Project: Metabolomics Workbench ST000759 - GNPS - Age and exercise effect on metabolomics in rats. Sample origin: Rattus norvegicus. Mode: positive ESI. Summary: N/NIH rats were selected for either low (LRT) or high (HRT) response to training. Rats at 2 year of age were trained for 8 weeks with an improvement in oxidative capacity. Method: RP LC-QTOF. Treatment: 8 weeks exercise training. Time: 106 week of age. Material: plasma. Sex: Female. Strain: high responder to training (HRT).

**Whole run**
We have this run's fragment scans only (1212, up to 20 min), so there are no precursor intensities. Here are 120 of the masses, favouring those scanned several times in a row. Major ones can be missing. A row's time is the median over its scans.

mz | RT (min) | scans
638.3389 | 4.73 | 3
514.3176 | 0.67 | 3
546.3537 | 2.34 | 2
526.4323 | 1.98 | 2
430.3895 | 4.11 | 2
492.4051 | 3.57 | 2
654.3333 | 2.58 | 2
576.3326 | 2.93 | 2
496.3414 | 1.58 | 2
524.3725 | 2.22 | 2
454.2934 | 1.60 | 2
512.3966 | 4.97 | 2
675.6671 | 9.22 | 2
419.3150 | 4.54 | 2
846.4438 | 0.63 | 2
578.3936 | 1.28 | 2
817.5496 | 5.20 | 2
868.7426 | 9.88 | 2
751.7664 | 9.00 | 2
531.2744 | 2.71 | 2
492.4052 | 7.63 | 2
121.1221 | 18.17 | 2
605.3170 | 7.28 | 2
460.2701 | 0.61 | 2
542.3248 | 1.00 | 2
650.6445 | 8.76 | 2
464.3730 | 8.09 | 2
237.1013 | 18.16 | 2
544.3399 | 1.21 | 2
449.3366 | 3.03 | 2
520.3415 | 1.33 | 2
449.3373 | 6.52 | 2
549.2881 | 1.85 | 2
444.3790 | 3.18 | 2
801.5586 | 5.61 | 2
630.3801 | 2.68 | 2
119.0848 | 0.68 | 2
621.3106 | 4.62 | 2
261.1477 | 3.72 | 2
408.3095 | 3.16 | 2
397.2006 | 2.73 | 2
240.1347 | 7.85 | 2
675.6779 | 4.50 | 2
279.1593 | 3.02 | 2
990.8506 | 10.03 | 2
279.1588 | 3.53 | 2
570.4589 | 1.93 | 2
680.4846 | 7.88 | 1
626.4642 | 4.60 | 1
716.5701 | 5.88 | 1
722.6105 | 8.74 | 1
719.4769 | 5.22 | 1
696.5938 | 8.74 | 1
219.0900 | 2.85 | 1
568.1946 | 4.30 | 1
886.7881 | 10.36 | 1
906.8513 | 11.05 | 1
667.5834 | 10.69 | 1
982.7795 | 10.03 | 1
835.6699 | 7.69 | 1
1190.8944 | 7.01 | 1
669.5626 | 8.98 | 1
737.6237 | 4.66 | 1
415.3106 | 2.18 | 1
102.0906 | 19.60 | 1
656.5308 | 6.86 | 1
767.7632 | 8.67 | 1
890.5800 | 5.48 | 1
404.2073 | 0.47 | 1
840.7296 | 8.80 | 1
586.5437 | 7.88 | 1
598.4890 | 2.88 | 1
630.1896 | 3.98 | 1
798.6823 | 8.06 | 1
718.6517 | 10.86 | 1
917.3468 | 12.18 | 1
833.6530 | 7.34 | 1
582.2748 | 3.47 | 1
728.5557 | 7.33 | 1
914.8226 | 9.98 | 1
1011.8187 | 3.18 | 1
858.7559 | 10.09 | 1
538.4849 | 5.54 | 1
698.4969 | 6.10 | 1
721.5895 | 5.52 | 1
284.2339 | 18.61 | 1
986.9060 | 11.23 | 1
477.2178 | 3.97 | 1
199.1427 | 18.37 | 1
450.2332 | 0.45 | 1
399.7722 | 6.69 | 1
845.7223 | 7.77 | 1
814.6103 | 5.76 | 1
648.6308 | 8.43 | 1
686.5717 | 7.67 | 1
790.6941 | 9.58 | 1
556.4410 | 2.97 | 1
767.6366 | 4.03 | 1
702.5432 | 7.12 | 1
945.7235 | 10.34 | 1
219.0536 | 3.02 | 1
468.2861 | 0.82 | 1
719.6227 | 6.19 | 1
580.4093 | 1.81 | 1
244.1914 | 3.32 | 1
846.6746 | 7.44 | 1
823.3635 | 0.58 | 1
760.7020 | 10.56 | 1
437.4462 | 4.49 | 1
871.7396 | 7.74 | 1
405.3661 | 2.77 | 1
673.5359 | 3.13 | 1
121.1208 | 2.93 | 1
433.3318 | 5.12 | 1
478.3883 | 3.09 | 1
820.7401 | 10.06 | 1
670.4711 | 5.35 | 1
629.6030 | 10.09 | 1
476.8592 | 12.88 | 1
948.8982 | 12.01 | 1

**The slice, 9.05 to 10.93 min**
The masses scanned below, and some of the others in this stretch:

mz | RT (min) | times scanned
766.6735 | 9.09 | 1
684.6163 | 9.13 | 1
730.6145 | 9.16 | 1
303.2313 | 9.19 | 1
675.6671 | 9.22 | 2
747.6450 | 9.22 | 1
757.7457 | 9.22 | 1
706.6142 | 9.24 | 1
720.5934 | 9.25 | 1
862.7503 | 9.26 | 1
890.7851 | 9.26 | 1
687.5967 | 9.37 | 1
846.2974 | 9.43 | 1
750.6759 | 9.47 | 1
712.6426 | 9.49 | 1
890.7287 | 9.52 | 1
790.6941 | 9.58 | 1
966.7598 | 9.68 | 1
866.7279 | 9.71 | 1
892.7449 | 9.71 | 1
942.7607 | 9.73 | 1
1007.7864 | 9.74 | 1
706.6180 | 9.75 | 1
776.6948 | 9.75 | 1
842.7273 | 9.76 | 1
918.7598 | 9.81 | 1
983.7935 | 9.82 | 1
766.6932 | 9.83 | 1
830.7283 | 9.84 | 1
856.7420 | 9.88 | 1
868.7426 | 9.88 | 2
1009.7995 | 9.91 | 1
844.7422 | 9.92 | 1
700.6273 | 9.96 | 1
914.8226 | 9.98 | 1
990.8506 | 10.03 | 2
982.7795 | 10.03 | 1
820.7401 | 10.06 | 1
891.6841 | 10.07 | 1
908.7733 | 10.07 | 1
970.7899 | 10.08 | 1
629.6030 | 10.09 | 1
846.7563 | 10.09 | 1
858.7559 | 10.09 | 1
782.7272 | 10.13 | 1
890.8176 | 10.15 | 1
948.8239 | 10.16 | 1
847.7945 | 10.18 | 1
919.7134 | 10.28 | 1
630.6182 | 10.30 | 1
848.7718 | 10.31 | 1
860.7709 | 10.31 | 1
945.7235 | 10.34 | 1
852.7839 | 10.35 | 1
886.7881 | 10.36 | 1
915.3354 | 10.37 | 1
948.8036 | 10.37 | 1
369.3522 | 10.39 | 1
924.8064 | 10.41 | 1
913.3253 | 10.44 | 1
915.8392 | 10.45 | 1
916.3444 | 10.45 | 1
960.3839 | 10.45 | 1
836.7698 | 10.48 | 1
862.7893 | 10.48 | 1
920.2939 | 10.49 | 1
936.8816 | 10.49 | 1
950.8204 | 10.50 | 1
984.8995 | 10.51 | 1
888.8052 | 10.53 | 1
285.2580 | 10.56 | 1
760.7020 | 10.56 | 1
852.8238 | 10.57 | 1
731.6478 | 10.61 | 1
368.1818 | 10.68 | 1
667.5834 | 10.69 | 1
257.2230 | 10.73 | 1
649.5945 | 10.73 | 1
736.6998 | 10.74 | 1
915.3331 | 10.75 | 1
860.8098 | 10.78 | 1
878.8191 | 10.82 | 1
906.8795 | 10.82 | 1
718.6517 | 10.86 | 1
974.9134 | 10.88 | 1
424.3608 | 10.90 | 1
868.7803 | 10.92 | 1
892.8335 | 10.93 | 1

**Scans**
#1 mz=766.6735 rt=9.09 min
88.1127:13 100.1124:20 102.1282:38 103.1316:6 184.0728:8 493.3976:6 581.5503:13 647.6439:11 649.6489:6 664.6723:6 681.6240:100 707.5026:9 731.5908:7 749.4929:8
Small ions: 102.1282 C6H16N+, 100.1124 C6H14N+, 88.1127 C5H14N+.

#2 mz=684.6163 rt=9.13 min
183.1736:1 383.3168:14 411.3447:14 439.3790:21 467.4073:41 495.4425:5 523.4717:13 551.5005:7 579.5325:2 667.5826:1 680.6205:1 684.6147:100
Level 3: TG 38:0 | C41H78O6 | [M+NH4]+. Only the total of carbons and double bonds is known.
Peak formulas, by exact mass: 383.3168 C23H43O4+; 411.3447 C25H47O4+; 439.3790 C27H51O4+; 467.4073 C29H55O4+; 495.4425 C31H59O4+; 523.4717 C33H63O4+; 551.5005 C35H67O4+; 684.6147 C41H82NO6+ (precursor)

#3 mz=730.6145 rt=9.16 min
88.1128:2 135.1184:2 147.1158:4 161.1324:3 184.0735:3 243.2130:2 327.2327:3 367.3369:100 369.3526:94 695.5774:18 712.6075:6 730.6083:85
Likely the lipid CE 22:6;O (C49H76O3, [M+NH4]+). Confidence 0.81.
Peak formulas, by exact mass: 367.3369 C27H43+; 369.3526 C27H45+; 695.5774 C49H75O2+ (loss of H2O + NH3); 712.6075 C49H78NO2+ (loss of H2O); 730.6083 C49H80NO3+ (precursor)

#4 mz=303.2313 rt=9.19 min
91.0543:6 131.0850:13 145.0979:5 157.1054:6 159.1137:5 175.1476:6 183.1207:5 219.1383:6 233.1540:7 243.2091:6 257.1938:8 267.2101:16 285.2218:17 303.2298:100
Ion formula C20H31O2+; adduct and structure open. Confidence 1.00.
Peak formulas, by exact mass: 91.0543 C7H7+; 131.0850 C10H11+; 175.1476 C13H19+; 219.1383 C14H19O2+ (loss of C6H12); 233.1540 C15H21O2+ (loss of C5H10); 243.2091 C18H27+ (loss of C2H4O2); 267.2101 C20H27+ (loss of 2 H2O); 285.2218 C20H29O+ (loss of H2O); 303.2298 C20H31O2+ (precursor)

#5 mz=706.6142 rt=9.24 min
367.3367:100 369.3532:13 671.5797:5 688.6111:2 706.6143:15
Likely the lipid CE 20:4;O (C47H76O3, [M+NH4]+). Confidence 0.73.
Peak formulas, by exact mass: 367.3367 C27H43+; 369.3532 C27H45+; 671.5797 C47H75O2+ (loss of H2O + NH3); 706.6143 C47H80NO3+ (precursor)

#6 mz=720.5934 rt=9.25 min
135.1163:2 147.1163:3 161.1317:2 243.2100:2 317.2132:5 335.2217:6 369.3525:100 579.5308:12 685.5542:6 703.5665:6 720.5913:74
Tentatively CCCCCC(O)C=CC1C(=O)C=CC1CC=CCCCC(=O)OC1CCC2(C)C(=CCC3C2CCC2(C)C(C(C)CCCC(C)C)CCC32)C1 or a related isomer (C47H74O4, [M+NH4]+). Confidence 0.52.
Structure candidates for C47H74O4 [M+NH4]+, most likely first: CCCCCC(O)C=CC1C(=O)C=CC1CC=CCCCC(=O)OC1CCC2(C)C(=CCC3C2CCC2(C)C(C(C)CCCC(C)C)CCC32)C1 (0.37); something else (0.63)
Peak formulas, by exact mass: 335.2217 C20H31O4+; 369.3525 C27H45+; 579.5308 C37H71O4+; 685.5542 C47H73O3+ (loss of H2O + NH3); 703.5665 C47H75O4+ (loss of NH3); 720.5913 C47H78NO4+ (precursor)

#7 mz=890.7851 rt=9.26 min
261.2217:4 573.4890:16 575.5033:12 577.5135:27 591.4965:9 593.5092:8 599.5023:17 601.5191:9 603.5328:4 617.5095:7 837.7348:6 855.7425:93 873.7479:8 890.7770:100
Likely formula C55H100O7 ([M+NH4]+, ion C55H104NO7+). Confidence 0.99.
Peak formulas, by exact mass: 261.2217 C18H29O+; 573.4890 C37H65O4+; 575.5033 C37H67O4+; 591.4965 C37H67O5+; 593.5092 C37H69O5+; 601.5191 C39H69O4+; 603.5328 C39H71O4+; 617.5095 C39H69O5+; 837.7348 C55H97O5+ (loss of 2 H2O + NH3); 855.7425 C55H99O6+ (loss of H2O + NH3); 873.7479 C55H101O7+ (loss of NH3); 890.7770 C55H104NO7+ (precursor)

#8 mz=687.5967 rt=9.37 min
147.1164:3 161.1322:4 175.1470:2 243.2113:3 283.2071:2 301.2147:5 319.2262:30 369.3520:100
Ranked ion formulas (unconfirmed): C44H79O5+, score 0.48.

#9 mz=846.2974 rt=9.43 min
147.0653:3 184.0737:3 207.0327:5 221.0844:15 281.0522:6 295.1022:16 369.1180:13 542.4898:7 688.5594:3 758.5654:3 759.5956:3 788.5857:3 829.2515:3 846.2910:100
Reads as siloxane background ion. A better scan would help confirm this. Confidence 0.93.

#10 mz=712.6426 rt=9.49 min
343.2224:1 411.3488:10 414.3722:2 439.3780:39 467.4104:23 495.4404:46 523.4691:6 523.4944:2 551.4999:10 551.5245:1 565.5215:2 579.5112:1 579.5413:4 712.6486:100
triacylglycerol; TG 40:0; C43H82O6; [M+NH4]+. Sum composition; the individual chains are not resolved.
Peak formulas, by exact mass: 411.3488 C25H47O4+; 439.3780 C27H51O4+; 467.4104 C29H55O4+; 495.4404 C31H59O4+; 523.4691 C33H63O4+; 551.4999 C35H67O4+; 712.6486 C43H86NO6+ (precursor)

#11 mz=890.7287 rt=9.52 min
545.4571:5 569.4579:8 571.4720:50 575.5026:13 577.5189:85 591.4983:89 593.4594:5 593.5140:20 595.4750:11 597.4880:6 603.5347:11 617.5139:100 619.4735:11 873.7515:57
Tentative composition C57H96NO6+.
Peak formulas, by exact mass: 545.4571 C35H61O4+; 569.4579 C37H61O4+; 571.4720 C37H63O4+; 575.5026 C37H67O4+; 577.5189 C37H69O4+; 591.4983 C37H67O5+; 593.4594 C39H61O4+; 593.5140 C37H69O5+; 595.4750 C39H63O4+; 597.4880 C39H65O4+; 603.5347 C39H71O4+; 617.5139 C39H69O5+; 619.4735 C41H63O4+

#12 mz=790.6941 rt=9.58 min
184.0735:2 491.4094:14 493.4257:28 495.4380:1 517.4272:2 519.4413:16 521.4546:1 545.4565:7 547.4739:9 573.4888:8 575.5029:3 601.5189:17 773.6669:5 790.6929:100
triacylglycerol; TG 46:3; C49H88O6; [M+NH4]+.
Peak formulas, by exact mass: 491.4094 C31H55O4+; 493.4257 C31H57O4+; 517.4272 C33H57O4+; 519.4413 C33H59O4+; 521.4546 C33H61O4+; 545.4565 C35H61O4+; 547.4739 C35H63O4+; 573.4888 C37H65O4+; 575.5029 C37H67O4+; 601.5189 C39H69O4+; 773.6669 C49H89O6+ (loss of NH3); 790.6929 C49H92NO6+ (precursor)

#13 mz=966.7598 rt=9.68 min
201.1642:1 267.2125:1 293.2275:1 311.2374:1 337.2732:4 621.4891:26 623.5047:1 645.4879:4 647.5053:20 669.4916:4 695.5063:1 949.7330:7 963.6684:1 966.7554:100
Lipid: TG 60:13 (C63H96O6, [M+NH4]+). Only the total of carbons and double bonds is known.
Peak formulas, by exact mass: 201.1642 C15H21+; 311.2374 C22H31O+; 337.2732 C21H37O3+; 621.4891 C41H65O4+; 645.4879 C43H65O4+; 647.5053 C43H67O4+; 669.4916 C45H65O4+; 949.7330 C63H97O6+ (loss of NH3); 966.7554 C63H100NO6+ (precursor)

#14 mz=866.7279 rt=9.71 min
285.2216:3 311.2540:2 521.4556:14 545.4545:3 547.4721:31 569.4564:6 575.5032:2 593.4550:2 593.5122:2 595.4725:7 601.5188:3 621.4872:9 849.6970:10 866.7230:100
Level 3: TG 52:7 | C55H92O6 | [M+NH4]+.
Peak formulas, by exact mass: 285.2216 C20H29O+; 521.4556 C33H61O4+; 545.4545 C35H61O4+; 547.4721 C35H63O4+; 569.4564 C37H61O4+; 575.5032 C37H67O4+; 593.4550 C39H61O4+; 593.5122 C37H69O5+; 595.4725 C39H63O4+; 601.5188 C39H69O4+; 621.4872 C41H65O4+; 849.6970 C55H93O6+ (loss of NH3); 866.7230 C55H96NO6+ (precursor)

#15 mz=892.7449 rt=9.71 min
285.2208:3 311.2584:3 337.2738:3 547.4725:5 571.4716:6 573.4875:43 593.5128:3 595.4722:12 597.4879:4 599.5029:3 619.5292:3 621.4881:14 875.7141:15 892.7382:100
[M+NH4]+ of TG 54:8, C57H94O6 (rule-based lipid annotation).
Peak formulas, by exact mass: 285.2208 C20H29O+; 311.2584 C19H35O3+; 337.2738 C21H37O3+; 547.4725 C35H63O4+; 571.4716 C37H63O4+; 573.4875 C37H65O4+; 593.5128 C37H69O5+; 595.4722 C39H63O4+; 597.4879 C39H65O4+; 599.5029 C39H67O4+; 619.5292 C39H71O5+; 621.4881 C41H65O4+; 875.7141 C57H95O6+ (loss of NH3); 892.7382 C57H98NO6+ (precursor)

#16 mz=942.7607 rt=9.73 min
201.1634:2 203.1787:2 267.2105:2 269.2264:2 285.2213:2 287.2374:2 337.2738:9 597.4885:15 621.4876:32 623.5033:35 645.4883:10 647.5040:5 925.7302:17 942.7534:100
triacylglycerol; TG 58:11; C61H96O6; [M+NH4]+.
Peak formulas, by exact mass: 201.1634 C15H21+; 203.1787 C15H23+; 267.2105 C20H27+; 269.2264 C20H29+; 285.2213 C20H29O+; 287.2374 C20H31O+; 337.2738 C21H37O3+; 597.4885 C39H65O4+; 621.4876 C41H65O4+; 623.5033 C41H67O4+; 645.4883 C43H65O4+; 647.5040 C43H67O4+; 925.7302 C61H97O6+ (loss of NH3); 942.7534 C61H100NO6+ (precursor)

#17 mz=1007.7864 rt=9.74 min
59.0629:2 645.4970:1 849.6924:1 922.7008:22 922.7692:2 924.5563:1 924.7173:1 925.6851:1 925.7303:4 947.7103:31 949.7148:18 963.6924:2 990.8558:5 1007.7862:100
Ion formula C65H103N2O6+; adduct and structure open. Another ion of the same compound would help confirm this. Confidence 0.96.
Peak formulas, by exact mass: 922.7008 C64H92NO3+; 922.7692 C62H100NO4+ (loss of C3H3NO2); 925.7303 C61H97O6+ (loss of C4H6N2); 947.7103 C63H95O6+ (loss of C2H8N2); 949.7148 C62H95NO6+•; 1007.7862 C65H103N2O6+ (precursor)

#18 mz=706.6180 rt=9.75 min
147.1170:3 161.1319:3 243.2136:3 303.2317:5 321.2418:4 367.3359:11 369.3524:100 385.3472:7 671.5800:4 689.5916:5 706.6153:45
Lipid CE 20:4;O (C47H76O3, [M+NH4]+); chains and positions are not fixed. Confidence 0.97.
Peak formulas, by exact mass: 303.2317 C20H31O2+; 321.2418 C20H33O3+; 367.3359 C27H43+; 369.3524 C27H45+; 385.3472 C27H45O+; 671.5800 C47H75O2+ (loss of H2O + NH3); 706.6153 C47H80NO3+ (precursor)

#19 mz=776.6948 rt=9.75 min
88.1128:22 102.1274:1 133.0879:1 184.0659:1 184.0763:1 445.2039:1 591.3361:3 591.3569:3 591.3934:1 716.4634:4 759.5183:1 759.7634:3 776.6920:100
Small ions: 102.1274 C6H16N+, 88.1128 C5H14N+.

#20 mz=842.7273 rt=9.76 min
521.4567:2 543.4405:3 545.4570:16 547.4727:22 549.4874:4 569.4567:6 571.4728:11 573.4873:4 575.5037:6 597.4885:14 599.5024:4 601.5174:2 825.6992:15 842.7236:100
[M+NH4]+ of TG 50:5, C53H92O6 (rule-based lipid annotation). Only the total of carbons and double bonds is known.
Peak formulas, by exact mass: 521.4567 C33H61O4+; 543.4405 C35H59O4+; 545.4570 C35H61O4+; 547.4727 C35H63O4+; 549.4874 C35H65O4+; 569.4567 C37H61O4+; 571.4728 C37H63O4+; 573.4873 C37H65O4+; 575.5037 C37H67O4+; 597.4885 C39H65O4+; 599.5024 C39H67O4+; 601.5174 C39H69O4+; 825.6992 C53H93O6+ (loss of NH3); 842.7236 C53H96NO6+ (precursor)

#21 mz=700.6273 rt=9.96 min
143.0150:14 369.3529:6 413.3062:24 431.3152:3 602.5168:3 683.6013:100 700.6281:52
Tentatively octadecyl 3-(3-octadecoxy-3-oxopropyl)sulfanylpropanoate, CCCCCCCCCCCCCCCCCCOC(=O)CCSCCC(=O)OCCCCCCCCCCCCCCCCCC or a related isomer (C42H82O4S, [M+NH4]+). Confidence 0.52.
Peak formulas, by exact mass: 143.0150 C6H7O2S+; 683.6013 C42H83O4S+ (loss of NH3); 700.6281 C42H86NO4S+ (precursor)

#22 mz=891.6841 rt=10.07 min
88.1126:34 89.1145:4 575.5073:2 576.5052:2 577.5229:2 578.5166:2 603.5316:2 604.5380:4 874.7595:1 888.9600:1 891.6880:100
Tentative composition C55H96KO6+. Another ion of the same compound would help confirm this.

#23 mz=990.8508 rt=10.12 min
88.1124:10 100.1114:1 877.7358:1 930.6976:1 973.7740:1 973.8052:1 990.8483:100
Tentative composition C64H112NO6+. Confidence 0.61.

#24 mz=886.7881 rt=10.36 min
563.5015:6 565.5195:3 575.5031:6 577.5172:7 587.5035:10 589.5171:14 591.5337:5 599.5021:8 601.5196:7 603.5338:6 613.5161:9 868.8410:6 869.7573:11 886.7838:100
Lipid: TG 53:4 (C56H100O6, [M+NH4]+).
Peak formulas, by exact mass: 563.5015 C36H67O4+; 565.5195 C36H69O4+; 575.5031 C37H67O4+; 577.5172 C37H69O4+; 587.5035 C38H67O4+; 589.5171 C38H69O4+; 591.5337 C38H71O4+; 599.5021 C39H67O4+; 601.5196 C39H69O4+; 603.5338 C39H71O4+; 613.5161 C40H69O4+; 869.7573 C56H101O6+ (loss of NH3); 886.7838 C56H104NO6+ (precursor)

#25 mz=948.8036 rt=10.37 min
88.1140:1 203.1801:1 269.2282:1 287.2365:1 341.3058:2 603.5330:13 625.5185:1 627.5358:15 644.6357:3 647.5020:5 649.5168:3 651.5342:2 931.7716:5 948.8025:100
Level 3: TG 58:8 | C61H102O6 | [M+NH4]+. Only the total of carbons and double bonds is known.
Peak formulas, by exact mass: 203.1801 C15H23+; 269.2282 C20H29+; 287.2365 C20H31O+; 341.3058 C21H41O3+; 603.5330 C39H71O4+; 625.5185 C41H69O4+; 627.5358 C41H71O4+; 644.6357 C43H82NO2+; 647.5020 C43H67O4+; 649.5168 C43H69O4+; 651.5342 C43H71O4+; 931.7716 C61H103O6+ (loss of NH3); 948.8025 C61H106NO6+ (precursor)

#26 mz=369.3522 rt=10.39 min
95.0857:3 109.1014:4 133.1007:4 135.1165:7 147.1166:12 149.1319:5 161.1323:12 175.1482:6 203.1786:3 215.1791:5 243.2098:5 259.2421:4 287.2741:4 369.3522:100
Ion formula C27H45+; adduct and structure open. Confidence 1.00.
Peak formulas, by exact mass: 95.0857 C7H11+; 109.1014 C8H13+; 133.1007 C10H13+; 135.1165 C10H15+; 147.1166 C11H15+; 149.1319 C11H17+; 161.1323 C12H17+; 175.1482 C13H19+; 203.1786 C15H23+; 215.1791 C16H23+; 243.2098 C18H27+; 259.2421 C19H31+; 287.2741 C21H35+ (loss of C6H10); 369.3522 C27H45+ (precursor)

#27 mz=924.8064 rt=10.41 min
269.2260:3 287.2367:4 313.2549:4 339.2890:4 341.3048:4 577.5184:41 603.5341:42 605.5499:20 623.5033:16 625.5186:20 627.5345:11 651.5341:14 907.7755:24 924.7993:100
triacylglycerol; TG 56:6; C59H102O6; [M+NH4]+.
Peak formulas, by exact mass: 269.2260 C20H29+; 287.2367 C20H31O+; 339.2890 C21H39O3+; 341.3048 C21H41O3+; 577.5184 C37H69O4+; 603.5341 C39H71O4+; 605.5499 C39H73O4+; 623.5033 C41H67O4+; 625.5186 C41H69O4+; 627.5345 C41H71O4+; 651.5341 C43H71O4+; 907.7755 C59H103O6+ (loss of NH3); 924.7993 C59H106NO6+ (precursor)

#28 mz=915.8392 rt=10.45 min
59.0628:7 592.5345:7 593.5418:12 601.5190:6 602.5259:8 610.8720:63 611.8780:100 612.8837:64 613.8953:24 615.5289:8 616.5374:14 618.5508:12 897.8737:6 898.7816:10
Tentative composition C59H111O6+. Another ion of the same compound would help confirm this.

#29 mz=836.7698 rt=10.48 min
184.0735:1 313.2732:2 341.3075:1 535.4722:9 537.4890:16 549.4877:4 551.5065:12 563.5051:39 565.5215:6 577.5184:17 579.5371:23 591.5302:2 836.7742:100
triacylglycerol; TG 49:1; C52H98O6; [M+NH4]+. Sum composition; the individual chains are not resolved.
Peak formulas, by exact mass: 313.2732 C19H37O3+; 535.4722 C34H63O4+; 537.4890 C34H65O4+; 549.4877 C35H65O4+; 551.5065 C35H67O4+; 563.5051 C36H67O4+; 565.5215 C36H69O4+; 577.5184 C37H69O4+; 579.5371 C37H71O4+; 591.5302 C38H71O4+; 836.7742 C52H102NO6+ (precursor)

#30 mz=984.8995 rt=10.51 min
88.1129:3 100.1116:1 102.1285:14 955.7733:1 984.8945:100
Tentative composition C63H118NO6+. Confidence 0.85.

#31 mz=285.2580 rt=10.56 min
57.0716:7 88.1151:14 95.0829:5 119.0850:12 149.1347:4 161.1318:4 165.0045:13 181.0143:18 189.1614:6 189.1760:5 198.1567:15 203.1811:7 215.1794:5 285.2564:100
Small ions: 161.1318 C12H17+, 119.0850 C9H11+.

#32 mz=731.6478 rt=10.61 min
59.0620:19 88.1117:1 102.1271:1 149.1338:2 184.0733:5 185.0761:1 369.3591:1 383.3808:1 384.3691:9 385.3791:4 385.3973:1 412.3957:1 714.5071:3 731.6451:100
Tentative composition C49H83N2O2+. Another ion of the same compound would help confirm this.

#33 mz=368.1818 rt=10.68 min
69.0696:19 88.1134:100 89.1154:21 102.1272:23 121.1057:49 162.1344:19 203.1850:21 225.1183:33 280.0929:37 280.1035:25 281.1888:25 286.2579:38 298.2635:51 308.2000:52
Small ions: 102.1272 C6H16N+, 69.0696 C5H9+.

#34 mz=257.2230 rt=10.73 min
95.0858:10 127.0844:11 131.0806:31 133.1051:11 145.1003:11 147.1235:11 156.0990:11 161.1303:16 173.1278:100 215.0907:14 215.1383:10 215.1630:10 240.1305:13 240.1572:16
Small ions: 131.0806 C5H11N2O2+, 95.0858 C7H11+. Ranked ion formulas (unconfirmed): C14H29N2O2+, score 0.22.

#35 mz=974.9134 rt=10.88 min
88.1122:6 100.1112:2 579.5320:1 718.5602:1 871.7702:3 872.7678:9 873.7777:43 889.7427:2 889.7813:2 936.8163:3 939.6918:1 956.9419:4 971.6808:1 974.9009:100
Tentative composition C62H120NO6+. A better scan would help confirm this.

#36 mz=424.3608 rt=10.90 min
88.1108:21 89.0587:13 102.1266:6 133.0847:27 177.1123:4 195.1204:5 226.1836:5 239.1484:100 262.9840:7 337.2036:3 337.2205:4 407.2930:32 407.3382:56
Small ions: 102.1266 C6H16N+, 89.0587 C4H9O2+.

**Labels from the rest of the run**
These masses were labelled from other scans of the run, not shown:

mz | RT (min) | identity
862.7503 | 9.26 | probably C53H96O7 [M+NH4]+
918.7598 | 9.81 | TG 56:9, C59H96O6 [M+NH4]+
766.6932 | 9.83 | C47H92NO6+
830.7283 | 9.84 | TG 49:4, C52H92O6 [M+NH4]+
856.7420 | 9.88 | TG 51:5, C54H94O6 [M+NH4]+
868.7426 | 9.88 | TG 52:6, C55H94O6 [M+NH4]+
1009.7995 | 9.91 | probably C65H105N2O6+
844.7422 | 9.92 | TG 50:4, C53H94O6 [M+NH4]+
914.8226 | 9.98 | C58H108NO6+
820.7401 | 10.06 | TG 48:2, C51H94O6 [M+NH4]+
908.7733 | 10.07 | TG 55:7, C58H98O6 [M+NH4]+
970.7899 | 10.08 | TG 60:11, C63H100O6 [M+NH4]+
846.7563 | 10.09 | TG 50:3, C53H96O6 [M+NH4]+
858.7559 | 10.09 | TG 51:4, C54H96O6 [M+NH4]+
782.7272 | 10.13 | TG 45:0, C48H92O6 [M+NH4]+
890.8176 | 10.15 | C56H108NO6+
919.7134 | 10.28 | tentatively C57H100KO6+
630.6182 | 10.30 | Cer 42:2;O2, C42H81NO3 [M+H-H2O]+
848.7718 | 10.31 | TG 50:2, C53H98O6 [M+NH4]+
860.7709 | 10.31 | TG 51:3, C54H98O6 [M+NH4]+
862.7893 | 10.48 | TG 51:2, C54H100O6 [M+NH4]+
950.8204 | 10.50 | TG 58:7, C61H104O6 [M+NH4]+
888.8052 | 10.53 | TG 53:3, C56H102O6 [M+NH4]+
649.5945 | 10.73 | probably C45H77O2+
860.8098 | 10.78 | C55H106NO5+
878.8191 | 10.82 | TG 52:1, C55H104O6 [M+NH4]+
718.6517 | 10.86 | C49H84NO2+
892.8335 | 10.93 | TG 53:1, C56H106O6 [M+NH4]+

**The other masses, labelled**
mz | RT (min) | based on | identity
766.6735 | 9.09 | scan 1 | unassigned
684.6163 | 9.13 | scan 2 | TG 38:0, C41H78O6 [M+NH4]+
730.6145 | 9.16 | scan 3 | likely CE 22:6;O, C49H76O3 [M+NH4]+
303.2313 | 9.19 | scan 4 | C20H31O2+
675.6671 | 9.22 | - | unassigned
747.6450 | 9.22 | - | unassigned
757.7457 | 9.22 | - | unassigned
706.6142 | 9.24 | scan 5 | likely CE 20:4;O, C47H76O3 [M+NH4]+
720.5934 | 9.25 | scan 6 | tentatively CCCCCC(O)C=CC1C(=O)C=CC1CC=CCCCC(=O)OC1CCC2(C)C(=CCC3C2CCC2(C)C(C(C)CCCC(C)C)CCC32)C1 or an isomer, C47H74O4 [M+NH4]+
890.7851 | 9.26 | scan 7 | probably C55H100O7 [M+NH4]+
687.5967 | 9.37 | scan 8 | unassigned
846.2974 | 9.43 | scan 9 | probably a siloxane background ion
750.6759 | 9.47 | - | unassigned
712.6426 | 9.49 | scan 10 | TG 40:0, C43H82O6 [M+NH4]+
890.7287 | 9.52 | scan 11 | tentatively C57H96NO6+
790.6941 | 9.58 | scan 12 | TG 46:3, C49H88O6 [M+NH4]+
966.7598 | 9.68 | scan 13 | TG 60:13, C63H96O6 [M+NH4]+
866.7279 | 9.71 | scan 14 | TG 52:7, C55H92O6 [M+NH4]+
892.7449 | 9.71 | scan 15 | TG 54:8, C57H94O6 [M+NH4]+
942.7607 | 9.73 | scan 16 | TG 58:11, C61H96O6 [M+NH4]+
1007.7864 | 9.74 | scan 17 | probably C65H103N2O6+
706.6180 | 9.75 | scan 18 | CE 20:4;O, C47H76O3 [M+NH4]+
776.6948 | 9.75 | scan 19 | unassigned
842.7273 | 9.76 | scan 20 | TG 50:5, C53H92O6 [M+NH4]+
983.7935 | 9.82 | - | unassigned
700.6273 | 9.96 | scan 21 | tentatively octadecyl 3-(3-octadecoxy-3-oxopropyl)sulfanylpropanoate or an isomer, C42H82O4S [M+NH4]+, usually a lab contaminant
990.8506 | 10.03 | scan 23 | tentatively C64H112NO6+
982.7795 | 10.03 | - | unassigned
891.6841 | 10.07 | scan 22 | tentatively C55H96KO6+
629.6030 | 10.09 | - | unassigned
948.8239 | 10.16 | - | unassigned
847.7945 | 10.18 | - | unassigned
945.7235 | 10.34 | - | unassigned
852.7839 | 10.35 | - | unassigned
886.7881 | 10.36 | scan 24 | TG 53:4, C56H100O6 [M+NH4]+
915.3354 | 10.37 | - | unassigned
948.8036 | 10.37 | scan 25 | TG 58:8, C61H102O6 [M+NH4]+
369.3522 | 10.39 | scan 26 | C27H45+
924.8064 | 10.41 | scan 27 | TG 56:6, C59H102O6 [M+NH4]+
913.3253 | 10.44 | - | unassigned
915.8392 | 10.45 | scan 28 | tentatively C59H111O6+
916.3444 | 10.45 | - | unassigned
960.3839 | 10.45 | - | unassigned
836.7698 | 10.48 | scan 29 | TG 49:1, C52H98O6 [M+NH4]+
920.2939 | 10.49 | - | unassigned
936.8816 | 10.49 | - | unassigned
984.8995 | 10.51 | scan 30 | tentatively C63H118NO6+
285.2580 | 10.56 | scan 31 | unassigned
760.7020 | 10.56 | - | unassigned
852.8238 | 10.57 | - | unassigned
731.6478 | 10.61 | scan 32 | tentatively C49H83N2O2+
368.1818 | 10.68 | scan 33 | unassigned
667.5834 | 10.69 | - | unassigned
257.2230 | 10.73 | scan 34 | unassigned
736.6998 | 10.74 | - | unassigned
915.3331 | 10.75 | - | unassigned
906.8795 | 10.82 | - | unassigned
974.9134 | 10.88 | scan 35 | tentatively C62H120NO6+
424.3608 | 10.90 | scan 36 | unassigned
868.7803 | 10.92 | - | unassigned